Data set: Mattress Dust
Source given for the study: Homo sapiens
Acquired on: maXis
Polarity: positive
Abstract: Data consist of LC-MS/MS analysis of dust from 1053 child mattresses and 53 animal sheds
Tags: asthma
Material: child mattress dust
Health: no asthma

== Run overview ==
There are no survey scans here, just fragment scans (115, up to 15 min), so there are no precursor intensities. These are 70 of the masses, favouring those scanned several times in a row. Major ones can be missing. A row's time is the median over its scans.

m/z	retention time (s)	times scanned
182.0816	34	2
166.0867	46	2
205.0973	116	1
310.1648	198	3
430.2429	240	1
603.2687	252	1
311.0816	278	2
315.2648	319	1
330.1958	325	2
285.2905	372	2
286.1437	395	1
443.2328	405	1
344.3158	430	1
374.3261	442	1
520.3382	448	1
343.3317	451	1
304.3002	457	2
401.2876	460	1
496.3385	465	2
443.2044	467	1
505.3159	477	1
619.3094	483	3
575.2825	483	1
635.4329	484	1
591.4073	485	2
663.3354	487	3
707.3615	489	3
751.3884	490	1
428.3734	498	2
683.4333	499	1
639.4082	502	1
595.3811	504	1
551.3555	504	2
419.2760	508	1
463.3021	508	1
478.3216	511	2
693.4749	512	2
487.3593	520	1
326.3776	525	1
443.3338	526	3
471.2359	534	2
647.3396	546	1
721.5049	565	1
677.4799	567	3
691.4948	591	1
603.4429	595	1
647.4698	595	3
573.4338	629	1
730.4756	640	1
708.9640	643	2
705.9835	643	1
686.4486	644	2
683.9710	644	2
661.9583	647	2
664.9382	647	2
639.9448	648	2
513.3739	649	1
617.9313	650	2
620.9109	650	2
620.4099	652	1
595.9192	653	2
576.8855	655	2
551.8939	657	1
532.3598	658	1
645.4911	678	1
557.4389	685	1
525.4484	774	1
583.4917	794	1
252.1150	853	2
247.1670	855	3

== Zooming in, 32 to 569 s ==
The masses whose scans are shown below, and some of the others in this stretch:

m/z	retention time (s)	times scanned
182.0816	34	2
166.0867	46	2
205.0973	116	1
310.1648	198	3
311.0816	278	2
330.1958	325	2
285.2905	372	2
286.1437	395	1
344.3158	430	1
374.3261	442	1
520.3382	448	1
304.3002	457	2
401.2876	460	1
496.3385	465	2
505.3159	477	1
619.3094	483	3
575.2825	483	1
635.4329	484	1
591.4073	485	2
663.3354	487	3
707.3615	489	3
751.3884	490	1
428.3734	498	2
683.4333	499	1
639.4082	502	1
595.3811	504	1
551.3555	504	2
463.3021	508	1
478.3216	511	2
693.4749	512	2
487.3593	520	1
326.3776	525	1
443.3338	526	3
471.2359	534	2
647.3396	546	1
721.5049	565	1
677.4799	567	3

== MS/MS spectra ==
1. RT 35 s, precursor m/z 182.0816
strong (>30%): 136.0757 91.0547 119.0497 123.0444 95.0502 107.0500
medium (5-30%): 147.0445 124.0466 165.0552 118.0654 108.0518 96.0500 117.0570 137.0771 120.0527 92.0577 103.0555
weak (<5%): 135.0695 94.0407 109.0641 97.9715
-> Assigned product ions: 136.0757 C8H10NO+, 123.0444 C7H7O2+, 119.0497 C8H7O+, 91.0547 C7H7+. [M+H]+ of Tyrosine (C9H11NO3); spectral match. NC(Cc1ccc(O)cc1)C(=O)O

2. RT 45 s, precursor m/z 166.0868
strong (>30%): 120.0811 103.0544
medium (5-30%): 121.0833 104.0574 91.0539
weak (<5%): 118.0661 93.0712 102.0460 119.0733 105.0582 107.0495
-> Mass differences fit CH2O2 to 120.0811. [M+H]+ of C9H11NO2; a weak lead is Phenylalanine, NC(Cc1ccccc1)C(=O)O or something close to it. Estimated probability 0.53.
Ranked candidates for C9H11NO2 [M+H]+:
  0.35 Phenylalanine, NC(Cc1ccccc1)C(=O)O
  0.65 other

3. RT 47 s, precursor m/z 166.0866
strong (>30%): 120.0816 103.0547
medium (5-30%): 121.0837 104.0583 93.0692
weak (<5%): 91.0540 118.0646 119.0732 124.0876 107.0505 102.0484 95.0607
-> Losses: CH2O2 (formic acid (or H2O + CO)) to 120.0816, C2H5NO2 (glycine) to 91.0540. Characteristic ions: 120.0816 phenylalanine immonium, 91.0540 benzyl/tropylium. Neutral formula C9H11NO2 ([M+H]+); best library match Phenylalanine, SMILES NC(Cc1ccccc1)C(=O)O.

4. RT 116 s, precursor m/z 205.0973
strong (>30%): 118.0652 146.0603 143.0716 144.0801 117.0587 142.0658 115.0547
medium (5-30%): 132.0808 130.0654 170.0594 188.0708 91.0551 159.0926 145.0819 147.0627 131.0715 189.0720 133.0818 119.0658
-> Fragment formulas: 146.0603 C9H8NO+, 144.0801 C10H10N+, 118.0652 C8H8N+. C11H12N2O2, seen as [M+H]+. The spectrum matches Tryptophan, NC(Cc1c[nH]c2ccccc12)C(=O)O (MSI level 2).

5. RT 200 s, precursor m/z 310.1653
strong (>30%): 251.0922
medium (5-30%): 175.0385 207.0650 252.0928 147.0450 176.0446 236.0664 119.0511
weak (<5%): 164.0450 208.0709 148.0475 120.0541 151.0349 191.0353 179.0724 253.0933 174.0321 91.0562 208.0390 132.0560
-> Losses: C3H9N (trimethylamine) to 251.0922. Marker ions: 147.0450 coumaroyl acylium. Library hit: Sinapine; C16H24NO5; [M]+; COc1cc(C=CC(=O)OCC[N+](C)(C)C)cc(OC)c1O.

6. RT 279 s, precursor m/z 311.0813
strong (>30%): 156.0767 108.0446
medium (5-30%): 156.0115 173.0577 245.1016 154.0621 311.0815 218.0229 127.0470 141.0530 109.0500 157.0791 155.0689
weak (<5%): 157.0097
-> Assigned ions: 245.1016 C12H13N4O2+, 156.0767 C6H10N3O2+, 156.0115 C6H6NO2S+, 108.0446 C6H6NO+. Likely Sulfadimethoxine, COc1cc(NS(=O)(=O)c2ccc(N)cc2)nc(OC)n1 (C12H14N4O4S, [M+H]+). Estimated probability 0.77. Class: Benzene and substituted derivatives.
Ranked candidates for C12H14N4O4S [M+H]+:
  0.77 Sulfadimethoxine, COc1cc(NS(=O)(=O)c2ccc(N)cc2)nc(OC)n1
  0.09 sulphamoprine, COc1cc(OC)nc(NS(=O)(=O)c2ccc(N)cc2)n1
  0.05 Sulfadoxine, COc1ncnc(NS(=O)(=O)c2ccc(N)cc2)c1OC
  0.09 other

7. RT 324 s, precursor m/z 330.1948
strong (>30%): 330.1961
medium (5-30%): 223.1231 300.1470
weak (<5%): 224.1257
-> Fragments: 300.1470 C20H18N3+, 223.1231 C15H15N2+. [M+H]+ of C22H23N3; best candidate, uncertain: new fuchsin free base, CC1=CC(=C(c2ccc(N)c(C)c2)c2ccc(N)c(C)c2)C=CC1=N. Estimated probability 0.58.
Ranked candidates for C22H23N3 [M+H]+:
  0.58 new fuchsin free base, CC1=CC(=C(c2ccc(N)c(C)c2)c2ccc(N)c(C)c2)C=CC1=N
  0.15 CN=C1C=CC(=C(c2ccc(NC)cc2)c2ccc(NC)cc2)C=C1
  0.03 CC1=CC(=N)C=CC1=C(c1ccc(N)cc1C)c1ccc(N)cc1C
  0.24 other

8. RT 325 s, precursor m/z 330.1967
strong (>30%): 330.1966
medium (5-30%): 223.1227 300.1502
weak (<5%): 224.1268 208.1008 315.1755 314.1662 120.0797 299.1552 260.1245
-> Fragment formulas: 300.1502 C20H18N3+, 223.1227 C15H15N2+. Putatively new fuchsin free base (C22H23N3, [M+H]+): CC1=CC(=C(c2ccc(N)c(C)c2)c2ccc(N)c(C)c2)C=CC1=N

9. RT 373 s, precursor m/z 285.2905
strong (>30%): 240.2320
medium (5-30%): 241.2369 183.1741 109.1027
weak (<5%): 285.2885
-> Mass differences fit C2H7N to 240.2320. [M+H]+ of C17H36N2O; probably N-[3-(Dimethylamino)propyl]dodecanamide, CCCCCCCCCCCC(=O)NCCCN(C)C or a near isomer. Estimated probability 0.90. Class: Fatty Acyls.

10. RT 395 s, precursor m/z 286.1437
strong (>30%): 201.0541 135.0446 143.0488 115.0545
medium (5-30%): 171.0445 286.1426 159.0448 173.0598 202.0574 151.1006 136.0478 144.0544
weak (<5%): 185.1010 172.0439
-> Fragment formulas: 201.0541 C12H9O3+, 135.0446 C8H7O2+. C17H19NO3, seen as [M+H]+. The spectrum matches Piperine, O=C(C=CC=Cc1ccc2c(c1)OCO2)N1CCCCC1 (MSI level 2).

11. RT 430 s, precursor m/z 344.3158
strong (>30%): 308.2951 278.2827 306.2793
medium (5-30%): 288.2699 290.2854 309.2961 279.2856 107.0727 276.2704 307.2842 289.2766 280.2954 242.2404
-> Assigned ions: 308.2951 C20H38NO+, 278.2827 C19H36N+. C20H42NO3+; most likely C20H41NO3 as [M+H]+. No structure assigned. Estimated probability 0.99.

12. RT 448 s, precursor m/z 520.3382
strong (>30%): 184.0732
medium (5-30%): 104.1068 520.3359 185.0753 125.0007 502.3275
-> Assigned product ions: 502.3275 C26H49NO6P+, 184.0732 C5H15NO4P+, 125.0007 C2H6O4P+, 104.1068 C5H14NO+. Level 3: LPC 18:2 | C26H50NO7P | [M+H]+. The chain is known only by its carbons and double bonds.

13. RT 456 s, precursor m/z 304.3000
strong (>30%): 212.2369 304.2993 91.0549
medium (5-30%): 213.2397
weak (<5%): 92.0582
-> Assigned ions: 212.2369 C14H30N+, 91.0549 C7H7+. [M]+ of C21H38N: Benzododecinium, CCCCCCCCCCCC[N+](C)(C)Cc1ccccc1, or an isomer much like it. Estimated probability 0.97.

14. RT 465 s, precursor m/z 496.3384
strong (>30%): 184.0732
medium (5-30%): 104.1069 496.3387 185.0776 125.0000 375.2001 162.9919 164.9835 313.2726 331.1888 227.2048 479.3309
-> Assigned product ions: 313.2726 C19H37O3+, 184.0732 C5H15NO4P+, 125.0000 C2H6O4P+, 104.1069 C5H14NO+. Level 3: LPC 16:0 | C24H50NO7P | [M+H]+.

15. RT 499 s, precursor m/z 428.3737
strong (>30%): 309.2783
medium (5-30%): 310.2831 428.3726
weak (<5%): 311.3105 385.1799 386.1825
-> The ion is C25H50NO4+. This scan alone may not settle the call. Estimated probability 0.95.
Ranked candidates for C25H50NO4 [M]+:
  0.17 CCCCCCCCC=CCCCCCCCC(=O)OCC[N+](C)(CCO)CCO
  0.83 other

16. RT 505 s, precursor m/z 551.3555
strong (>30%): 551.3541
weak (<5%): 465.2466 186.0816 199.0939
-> Best ion formula, uncertain: C31H51O8+. This scan alone may not settle the call.

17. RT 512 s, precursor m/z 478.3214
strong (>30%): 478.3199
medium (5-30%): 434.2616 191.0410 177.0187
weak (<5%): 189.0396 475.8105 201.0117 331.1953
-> Best ion formula, uncertain: C33H40N3+. This scan alone may not settle the call.

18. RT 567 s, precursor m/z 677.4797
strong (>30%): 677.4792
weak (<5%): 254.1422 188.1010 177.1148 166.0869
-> The ion is C34H70NaO11+. This ion alone may not settle the call.

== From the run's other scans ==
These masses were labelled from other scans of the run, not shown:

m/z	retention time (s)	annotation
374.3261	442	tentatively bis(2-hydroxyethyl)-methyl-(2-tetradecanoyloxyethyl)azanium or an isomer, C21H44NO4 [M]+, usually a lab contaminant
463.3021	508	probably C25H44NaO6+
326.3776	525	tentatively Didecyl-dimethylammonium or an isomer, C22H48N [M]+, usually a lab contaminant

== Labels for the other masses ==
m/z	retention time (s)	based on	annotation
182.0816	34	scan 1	putatively Tyrosine, C9H11NO3 [M+H]+
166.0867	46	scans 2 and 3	putatively Phenylalanine, C9H11NO2 [M+H]+
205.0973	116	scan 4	putatively Tryptophan, C11H12N2O2 [M+H]+
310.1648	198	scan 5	putatively Sinapine, C16H24NO5 [M]+
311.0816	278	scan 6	likely Sulfadimethoxine, C12H14N4O4S [M+H]+, often an added standard
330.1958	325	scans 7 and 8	putatively new fuchsin free base, C22H23N3 [M+H]+, usually a lab contaminant
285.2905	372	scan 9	likely N-[3-(Dimethylamino)propyl]dodecanamide or an isomer, C17H36N2O [M+H]+, usually a lab contaminant
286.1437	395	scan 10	putatively Piperine, C17H19NO3 [M+H]+
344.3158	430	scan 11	probably C20H41NO3 [M+H]+
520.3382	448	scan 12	LPC 18:2, C26H50NO7P [M+H]+
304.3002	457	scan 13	Benzododecinium or an isomer, C21H38N [M]+, usually a lab contaminant
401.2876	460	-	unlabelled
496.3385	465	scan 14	LPC 16:0, C24H50NO7P [M+H]+
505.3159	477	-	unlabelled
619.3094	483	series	probably a PEG-type polymer or detergent, in a series with steps of C2H4O
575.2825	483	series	probably a PEG-type polymer or detergent, in a series with steps of C2H4O
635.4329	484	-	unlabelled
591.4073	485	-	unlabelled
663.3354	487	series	probably a PEG-type polymer or detergent, in a series with steps of C2H4O
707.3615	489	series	probably a PEG-type polymer or detergent, in a series with steps of C2H4O
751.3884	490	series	probably a PEG-type polymer or detergent, in a series with steps of C2H4O
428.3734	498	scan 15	probably C25H50NO4+
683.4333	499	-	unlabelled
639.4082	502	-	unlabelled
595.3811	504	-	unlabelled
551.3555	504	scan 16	tentatively C31H51O8+
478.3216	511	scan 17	tentatively C33H40N3+
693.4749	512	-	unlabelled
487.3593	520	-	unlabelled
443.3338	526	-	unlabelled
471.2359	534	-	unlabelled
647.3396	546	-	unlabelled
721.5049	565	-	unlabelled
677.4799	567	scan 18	probably C34H70NaO11+